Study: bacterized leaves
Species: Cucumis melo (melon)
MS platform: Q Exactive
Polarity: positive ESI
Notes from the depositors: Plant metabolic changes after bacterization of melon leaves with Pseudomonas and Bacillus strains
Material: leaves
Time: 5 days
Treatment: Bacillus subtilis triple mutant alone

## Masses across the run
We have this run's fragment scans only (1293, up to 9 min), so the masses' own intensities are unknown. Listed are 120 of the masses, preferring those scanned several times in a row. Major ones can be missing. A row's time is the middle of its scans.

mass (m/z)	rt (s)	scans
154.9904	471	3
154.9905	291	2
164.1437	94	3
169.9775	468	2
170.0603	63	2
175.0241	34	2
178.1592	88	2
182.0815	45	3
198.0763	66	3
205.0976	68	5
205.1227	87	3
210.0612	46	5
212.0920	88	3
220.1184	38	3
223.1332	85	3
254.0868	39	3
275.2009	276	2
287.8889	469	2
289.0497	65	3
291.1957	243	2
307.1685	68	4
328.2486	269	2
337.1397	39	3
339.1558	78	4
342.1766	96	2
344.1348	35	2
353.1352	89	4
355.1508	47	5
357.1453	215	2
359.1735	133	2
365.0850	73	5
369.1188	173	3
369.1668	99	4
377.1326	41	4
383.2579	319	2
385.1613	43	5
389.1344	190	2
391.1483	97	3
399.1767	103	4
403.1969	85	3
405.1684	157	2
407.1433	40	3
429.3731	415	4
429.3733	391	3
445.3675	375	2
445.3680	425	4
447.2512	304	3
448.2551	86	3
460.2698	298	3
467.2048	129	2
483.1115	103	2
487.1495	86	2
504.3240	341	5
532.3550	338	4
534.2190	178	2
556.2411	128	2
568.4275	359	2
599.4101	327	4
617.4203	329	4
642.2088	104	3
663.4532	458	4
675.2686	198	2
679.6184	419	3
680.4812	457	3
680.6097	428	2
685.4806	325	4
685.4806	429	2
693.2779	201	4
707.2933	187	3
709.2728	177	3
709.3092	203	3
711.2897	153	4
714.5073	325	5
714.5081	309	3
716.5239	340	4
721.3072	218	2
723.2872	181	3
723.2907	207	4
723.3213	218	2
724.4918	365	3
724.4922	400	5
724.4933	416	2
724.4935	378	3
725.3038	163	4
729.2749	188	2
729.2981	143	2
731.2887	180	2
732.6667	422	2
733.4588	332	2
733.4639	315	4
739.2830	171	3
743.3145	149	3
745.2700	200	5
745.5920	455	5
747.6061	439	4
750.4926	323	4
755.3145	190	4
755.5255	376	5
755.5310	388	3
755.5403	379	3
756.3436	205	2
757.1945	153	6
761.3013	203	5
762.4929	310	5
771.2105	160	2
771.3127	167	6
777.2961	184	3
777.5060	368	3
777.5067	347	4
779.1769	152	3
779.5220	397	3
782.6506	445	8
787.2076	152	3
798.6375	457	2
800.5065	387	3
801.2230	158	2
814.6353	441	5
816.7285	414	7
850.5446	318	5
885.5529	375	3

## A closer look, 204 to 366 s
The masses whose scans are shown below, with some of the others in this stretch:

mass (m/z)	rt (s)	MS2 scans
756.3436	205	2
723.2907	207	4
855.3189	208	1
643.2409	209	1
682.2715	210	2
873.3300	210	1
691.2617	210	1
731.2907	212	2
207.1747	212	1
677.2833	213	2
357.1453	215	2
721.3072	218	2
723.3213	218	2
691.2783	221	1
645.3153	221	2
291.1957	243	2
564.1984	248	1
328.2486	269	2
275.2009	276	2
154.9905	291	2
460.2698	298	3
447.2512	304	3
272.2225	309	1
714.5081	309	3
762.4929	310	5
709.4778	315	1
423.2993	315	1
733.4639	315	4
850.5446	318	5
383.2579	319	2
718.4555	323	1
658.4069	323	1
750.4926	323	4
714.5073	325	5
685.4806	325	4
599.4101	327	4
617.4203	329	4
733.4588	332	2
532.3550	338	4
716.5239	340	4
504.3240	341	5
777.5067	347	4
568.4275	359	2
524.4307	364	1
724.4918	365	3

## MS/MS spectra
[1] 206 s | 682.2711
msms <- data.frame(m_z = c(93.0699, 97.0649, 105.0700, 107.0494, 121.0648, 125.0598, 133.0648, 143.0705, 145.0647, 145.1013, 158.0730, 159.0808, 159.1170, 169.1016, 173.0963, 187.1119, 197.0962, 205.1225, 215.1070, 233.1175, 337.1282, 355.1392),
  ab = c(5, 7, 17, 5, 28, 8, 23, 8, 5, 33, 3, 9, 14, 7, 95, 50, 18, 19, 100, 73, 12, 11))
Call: Tentative formulas, best first: C32H44NO15+ 0.80. If right, neutral C32H40O15, [M+NH4]+. Assuming C32H44NO15+: fragments: 355.1392 C17H23O8+, 337.1282 C17H21O7+, 233.1175 C14H17O3+, 215.1070 C14H15O2+, 205.1225 C13H17O2+, 197.0962 C14H13O+, 187.1119 C13H15O+, 173.0963 C12H13O+, 169.1016 C13H13+, 159.1170 C12H15+, 159.0808 C11H11O+, 145.1013 C11H13+, 145.0647 C10H9O+, 143.0705 C7H11O3+, 133.0648 C9H9O+, 125.0598 C7H9O2+, 121.0648 C8H9O+, 107.0494 C7H7O+, 105.0700 C8H9+, 97.0649 C6H9O+, 93.0699 C7H9+.

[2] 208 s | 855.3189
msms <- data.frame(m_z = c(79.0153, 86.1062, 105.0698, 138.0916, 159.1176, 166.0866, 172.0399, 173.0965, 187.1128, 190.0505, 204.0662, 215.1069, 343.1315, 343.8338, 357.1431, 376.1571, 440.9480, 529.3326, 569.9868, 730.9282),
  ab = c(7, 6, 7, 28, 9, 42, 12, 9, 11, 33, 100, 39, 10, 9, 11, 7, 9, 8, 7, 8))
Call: Low-mass fragments fit 166.0866 C9H12NO2+, 138.0916 C8H12NO+, 105.0698 C8H9+.

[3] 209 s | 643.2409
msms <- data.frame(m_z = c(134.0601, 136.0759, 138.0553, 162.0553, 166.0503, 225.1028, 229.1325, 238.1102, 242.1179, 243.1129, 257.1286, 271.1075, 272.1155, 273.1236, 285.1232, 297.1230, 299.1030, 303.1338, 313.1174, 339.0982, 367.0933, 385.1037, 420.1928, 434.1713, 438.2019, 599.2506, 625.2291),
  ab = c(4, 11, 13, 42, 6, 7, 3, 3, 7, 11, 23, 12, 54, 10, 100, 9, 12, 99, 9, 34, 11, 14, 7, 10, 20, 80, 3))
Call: Tentative formulas, best first: C34H35N4O9+ 0.38. Losses from the precursor: CO2 to 599.2506. Low-mass fragments fit 138.0553 C7H8NO2+, 136.0759 C8H10NO+.

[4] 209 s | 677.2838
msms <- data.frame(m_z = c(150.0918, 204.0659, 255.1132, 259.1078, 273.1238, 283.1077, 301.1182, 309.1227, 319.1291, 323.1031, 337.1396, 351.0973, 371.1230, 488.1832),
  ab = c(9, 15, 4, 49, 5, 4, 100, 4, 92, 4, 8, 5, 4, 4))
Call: Tentative composition C35H41N4O10+. A better scan would help confirm this. (p = 0.86).
Peak formulas, by exact mass:
m/z 150.0918 C9H12NO+
m/z 204.0659 C11H10NO3+
m/z 259.1078 C14H15N2O3+
m/z 273.1238 C15H17N2O3+
m/z 301.1182 C16H17N2O4+
m/z 309.1227 C18H17N2O3+
m/z 319.1291 C16H19N2O5+
m/z 323.1031 C18H15N2O4+
m/z 337.1396 C16H21N2O6+
m/z 351.0973 C19H15N2O5+
m/z 371.1230 C19H19N2O6+
m/z 488.1832 C27H26N3O6+ (C8H15NO4 lost)

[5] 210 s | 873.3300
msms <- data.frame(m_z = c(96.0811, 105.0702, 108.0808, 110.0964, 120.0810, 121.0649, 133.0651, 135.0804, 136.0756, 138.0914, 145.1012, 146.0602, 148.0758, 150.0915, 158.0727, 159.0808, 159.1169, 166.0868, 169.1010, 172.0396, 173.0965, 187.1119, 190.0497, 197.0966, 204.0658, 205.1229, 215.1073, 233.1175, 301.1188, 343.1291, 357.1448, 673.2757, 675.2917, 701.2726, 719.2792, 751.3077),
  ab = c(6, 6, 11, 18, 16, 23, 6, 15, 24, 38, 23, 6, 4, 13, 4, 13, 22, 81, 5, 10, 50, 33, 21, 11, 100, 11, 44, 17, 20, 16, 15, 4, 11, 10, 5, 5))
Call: Low-mass fragments fit 169.1010 C13H13+, 166.0868 C9H12NO2+, 159.1169 C12H15+, 150.0915 C9H12NO+, 145.1012 C11H13+, 138.0914 C8H12NO+, 136.0756 C8H10NO+, 135.0804 C9H11O+, 121.0649 C8H9O+, 120.0810 C8H10N+, 110.0964 C7H12N+, 108.0808 C7H10N+, 105.0702 C8H9+, 96.0811 C6H10N+. Commonly read as 136.0756 (tyrosine immonium), 120.0810 (phenylalanine immonium), though other structures fit.

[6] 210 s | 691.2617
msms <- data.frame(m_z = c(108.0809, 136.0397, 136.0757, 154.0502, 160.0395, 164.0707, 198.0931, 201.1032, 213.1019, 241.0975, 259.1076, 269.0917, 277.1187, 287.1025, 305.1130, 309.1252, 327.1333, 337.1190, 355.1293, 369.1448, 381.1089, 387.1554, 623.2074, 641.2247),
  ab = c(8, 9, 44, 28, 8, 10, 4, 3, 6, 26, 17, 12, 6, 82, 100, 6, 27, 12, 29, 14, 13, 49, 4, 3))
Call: Tentative composition C35H39N4O11+. (p = 0.68).
Peak formulas, by exact mass:
m/z 108.0809 C7H10N+
m/z 136.0397 C7H6NO2+
m/z 136.0757 C8H10NO+
m/z 154.0502 C7H8NO3+
m/z 160.0395 C9H6NO2+
m/z 164.0707 C9H10NO2+
m/z 213.1019 C13H13N2O+
m/z 241.0975 C14H13N2O2+
m/z 259.1076 C14H15N2O3+
m/z 269.0917 C15H13N2O3+
m/z 277.1187 C14H17N2O4+
m/z 287.1025 C15H15N2O4+
m/z 305.1130 C15H17N2O5+
m/z 327.1333 C18H19N2O4+
m/z 337.1190 C19H17N2O4+
m/z 355.1293 C19H19N2O5+
m/z 369.1448 C20H21N2O5+
m/z 381.1089 C20H17N2O6+
m/z 387.1554 C20H23N2O6+

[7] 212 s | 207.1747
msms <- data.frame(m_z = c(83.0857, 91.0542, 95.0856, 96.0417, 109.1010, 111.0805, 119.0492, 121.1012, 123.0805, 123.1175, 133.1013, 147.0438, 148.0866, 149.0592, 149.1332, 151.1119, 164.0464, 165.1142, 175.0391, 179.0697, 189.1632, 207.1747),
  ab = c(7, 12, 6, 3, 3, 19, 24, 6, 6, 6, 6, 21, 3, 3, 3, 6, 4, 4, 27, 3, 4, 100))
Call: Tentative composition C14H23O+. The call may need more than this one scan.

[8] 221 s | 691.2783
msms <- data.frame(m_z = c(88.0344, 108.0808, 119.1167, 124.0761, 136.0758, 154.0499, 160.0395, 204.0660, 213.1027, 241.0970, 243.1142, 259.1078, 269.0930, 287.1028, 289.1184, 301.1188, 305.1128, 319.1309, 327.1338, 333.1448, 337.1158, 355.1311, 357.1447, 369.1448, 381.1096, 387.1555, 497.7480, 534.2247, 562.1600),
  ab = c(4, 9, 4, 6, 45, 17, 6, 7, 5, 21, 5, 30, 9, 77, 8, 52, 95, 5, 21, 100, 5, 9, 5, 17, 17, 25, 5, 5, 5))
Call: Low-mass fragments fit 154.0499 C7H8NO3+, 136.0758 C8H10NO+, 124.0761 C7H10NO+, 108.0808 C7H10N+. Commonly read as 136.0758 (tyrosine immonium), though other structures fit.

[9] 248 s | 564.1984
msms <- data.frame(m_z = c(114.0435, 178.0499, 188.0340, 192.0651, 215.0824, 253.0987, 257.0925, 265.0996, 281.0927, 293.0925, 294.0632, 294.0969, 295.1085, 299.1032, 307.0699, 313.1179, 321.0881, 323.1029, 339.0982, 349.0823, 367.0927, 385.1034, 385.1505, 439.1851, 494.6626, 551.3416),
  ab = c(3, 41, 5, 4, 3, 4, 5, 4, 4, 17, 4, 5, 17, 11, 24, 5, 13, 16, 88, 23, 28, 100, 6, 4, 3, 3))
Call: Tentative formulas, best first: C29H30N3O9+ 0.21.

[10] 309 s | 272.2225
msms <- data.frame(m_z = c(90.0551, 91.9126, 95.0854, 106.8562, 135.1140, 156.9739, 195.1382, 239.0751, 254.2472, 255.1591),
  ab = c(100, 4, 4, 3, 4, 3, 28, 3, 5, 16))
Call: Likely formula C15H29NO3 ([M+H]+, ion C15H30NO3+). (p = 0.98). Class: Carboxylic acids and derivatives.
Peak formulas, by exact mass:
m/z 90.0551 C3H8NO2+ (C12H22O lost)
m/z 95.0854 C7H11+ (C8H19NO3 lost)
m/z 195.1382 C12H19O2+
Ranked candidates for C15H29NO3 [M+H]+:
2-(dodecanoylamino)propanoic acid, CCCCCCCCCCCC(=O)NC(C)C(=O)O (19%)
N-Dodecanoyl-N-methylglycine, CCCCCCCCCCCC(=O)N(C)CC(=O)O (10%)
something else (71%)

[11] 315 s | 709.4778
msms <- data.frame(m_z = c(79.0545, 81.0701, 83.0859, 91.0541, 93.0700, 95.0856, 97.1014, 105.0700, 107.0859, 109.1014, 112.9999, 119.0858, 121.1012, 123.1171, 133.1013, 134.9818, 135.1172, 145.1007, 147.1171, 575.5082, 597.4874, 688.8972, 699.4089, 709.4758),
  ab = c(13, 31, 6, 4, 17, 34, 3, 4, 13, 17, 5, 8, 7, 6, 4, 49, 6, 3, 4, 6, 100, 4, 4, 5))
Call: Likely formula C38H71O8P ([M+Na]+, ion C38H71NaO8P+). (p = 0.95). Class: Glycerophospholipids.
Peak formulas, by exact mass:
m/z 79.0545 C6H7+
m/z 81.0701 C6H9+
m/z 83.0859 C6H11+
m/z 93.0700 C7H9+
m/z 95.0856 C7H11+
m/z 107.0859 C8H11+
m/z 109.1014 C8H13+
m/z 119.0858 C9H11+
m/z 121.1012 C9H13+
m/z 123.1171 C9H15+
m/z 134.9818 CH5NaO4P+
m/z 135.1172 C10H15+
m/z 147.1171 C11H15+
m/z 709.4758 C38H71NaO8P+ precursor

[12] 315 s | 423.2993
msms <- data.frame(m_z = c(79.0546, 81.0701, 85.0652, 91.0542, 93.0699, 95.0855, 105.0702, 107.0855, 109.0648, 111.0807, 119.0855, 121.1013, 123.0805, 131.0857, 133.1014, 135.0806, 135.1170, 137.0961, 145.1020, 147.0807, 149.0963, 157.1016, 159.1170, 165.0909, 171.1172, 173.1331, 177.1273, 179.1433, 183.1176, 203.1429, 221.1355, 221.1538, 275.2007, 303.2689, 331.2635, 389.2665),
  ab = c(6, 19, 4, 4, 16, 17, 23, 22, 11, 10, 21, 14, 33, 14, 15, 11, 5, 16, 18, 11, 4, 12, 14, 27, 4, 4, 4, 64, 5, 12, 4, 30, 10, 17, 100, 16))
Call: Low-mass fragments fit 159.1170 C12H15+, 157.1016 C12H13+, 137.0961 C9H13O+, 135.0806 C9H11O+, 133.1014 C10H13+, 131.0857 C10H11+, 123.0805 C8H11O+, 121.1013 C9H13+, 119.0855 C9H11+, 111.0807 C7H11O+, 109.0648 C7H9O+, 107.0855 C8H11+, 105.0702 C8H9+, 95.0855 C7H11+, 93.0699 C7H9+, 81.0701 C6H9+, 79.0546 C6H7+.

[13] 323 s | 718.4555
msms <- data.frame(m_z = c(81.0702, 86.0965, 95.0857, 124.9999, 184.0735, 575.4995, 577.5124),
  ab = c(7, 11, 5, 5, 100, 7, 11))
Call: Low-mass fragments fit 95.0857 C7H11+, 86.0965 C5H12N+, 81.0702 C6H9+.

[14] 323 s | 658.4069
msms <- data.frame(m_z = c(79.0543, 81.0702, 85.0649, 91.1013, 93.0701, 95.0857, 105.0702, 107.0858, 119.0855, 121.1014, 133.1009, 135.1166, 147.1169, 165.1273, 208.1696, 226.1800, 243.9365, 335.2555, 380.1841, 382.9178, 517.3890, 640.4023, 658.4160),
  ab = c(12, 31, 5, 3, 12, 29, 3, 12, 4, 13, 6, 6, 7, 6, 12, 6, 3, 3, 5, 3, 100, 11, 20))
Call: Tentative composition C34H61NO9P+.
Peak formulas, by exact mass:
m/z 79.0543 C6H7+
m/z 81.0702 C6H9+
m/z 85.0649 C5H9O+
m/z 93.0701 C7H9+
m/z 95.0857 C7H11+
m/z 107.0858 C8H11+
m/z 119.0855 C9H11+
m/z 121.1014 C9H13+
m/z 133.1009 C10H13+
m/z 135.1166 C10H15+
m/z 147.1169 C11H15+
m/z 165.1273 C11H17O+
m/z 208.1696 C13H22NO+
m/z 226.1800 C13H24NO2+
m/z 380.1841 C16H31NO7P+
m/z 517.3890 C32H53O5+ (C2H8NO4P lost)
m/z 658.4160 C34H61NO9P+ precursor

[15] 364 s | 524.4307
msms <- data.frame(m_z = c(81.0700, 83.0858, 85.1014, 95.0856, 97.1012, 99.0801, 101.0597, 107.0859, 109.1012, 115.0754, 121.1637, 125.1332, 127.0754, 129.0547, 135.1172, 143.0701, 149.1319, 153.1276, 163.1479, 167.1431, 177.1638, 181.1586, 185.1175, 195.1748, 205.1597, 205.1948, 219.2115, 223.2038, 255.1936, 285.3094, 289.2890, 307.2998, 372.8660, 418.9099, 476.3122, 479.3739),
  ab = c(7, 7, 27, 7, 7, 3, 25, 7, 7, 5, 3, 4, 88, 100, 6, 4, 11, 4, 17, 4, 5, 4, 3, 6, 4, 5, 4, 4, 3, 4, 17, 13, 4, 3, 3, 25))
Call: Tentative composition C31H58NO5+. (p = 0.59).
Peak formulas, by exact mass:
m/z 81.0700 C6H9+
m/z 83.0858 C6H11+
m/z 85.1014 C6H13+
m/z 95.0856 C7H11+
m/z 97.1012 C7H13+
m/z 101.0597 C5H9O2+
m/z 107.0859 C8H11+
m/z 109.1012 C8H13+
m/z 115.0754 C6H11O2+
m/z 125.1332 C9H17+
m/z 127.0754 C7H11O2+
m/z 129.0547 C6H9O3+
m/z 135.1172 C10H15+
m/z 149.1319 C11H17+
m/z 163.1479 C12H19+
m/z 167.1431 C11H19O+
m/z 177.1638 C13H21+
m/z 181.1586 C12H21O+
m/z 195.1748 C13H23O+
m/z 205.1948 C15H25+
m/z 289.2890 C21H37+
m/z 307.2998 C21H39O+
m/z 479.3739 C29H51O5+ (C2H7N lost)

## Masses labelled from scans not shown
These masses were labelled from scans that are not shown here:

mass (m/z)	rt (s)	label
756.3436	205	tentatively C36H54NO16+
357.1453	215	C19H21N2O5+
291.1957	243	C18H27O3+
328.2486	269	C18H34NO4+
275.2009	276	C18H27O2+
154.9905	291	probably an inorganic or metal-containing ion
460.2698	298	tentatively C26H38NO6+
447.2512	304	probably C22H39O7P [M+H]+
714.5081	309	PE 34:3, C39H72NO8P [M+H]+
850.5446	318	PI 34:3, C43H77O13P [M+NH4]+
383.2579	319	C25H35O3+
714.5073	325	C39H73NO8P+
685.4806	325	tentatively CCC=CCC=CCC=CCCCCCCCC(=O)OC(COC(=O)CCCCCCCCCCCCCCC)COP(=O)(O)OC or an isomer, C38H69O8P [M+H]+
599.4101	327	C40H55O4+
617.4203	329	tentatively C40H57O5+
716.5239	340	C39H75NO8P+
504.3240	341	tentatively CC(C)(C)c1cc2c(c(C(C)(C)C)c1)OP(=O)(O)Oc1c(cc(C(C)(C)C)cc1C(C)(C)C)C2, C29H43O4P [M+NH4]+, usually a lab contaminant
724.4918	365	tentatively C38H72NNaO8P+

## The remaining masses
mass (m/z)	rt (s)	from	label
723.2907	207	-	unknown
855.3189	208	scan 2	unknown
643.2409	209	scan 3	unknown
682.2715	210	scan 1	unknown
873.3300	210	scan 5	unknown
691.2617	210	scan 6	tentatively C35H39N4O11+
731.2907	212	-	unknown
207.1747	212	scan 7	tentatively C14H23O+
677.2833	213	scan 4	tentatively C35H41N4O10+
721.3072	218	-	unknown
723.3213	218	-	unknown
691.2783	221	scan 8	unknown
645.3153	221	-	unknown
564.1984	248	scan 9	unknown
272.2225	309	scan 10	probably C15H29NO3 [M+H]+
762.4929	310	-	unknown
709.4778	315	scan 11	probably C38H71O8P [M+Na]+
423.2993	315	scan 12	unknown
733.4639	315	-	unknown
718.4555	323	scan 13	unknown
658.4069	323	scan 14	tentatively C34H61NO9P+
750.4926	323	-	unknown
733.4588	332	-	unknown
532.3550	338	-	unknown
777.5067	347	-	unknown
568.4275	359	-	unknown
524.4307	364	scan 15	tentatively C31H58NO5+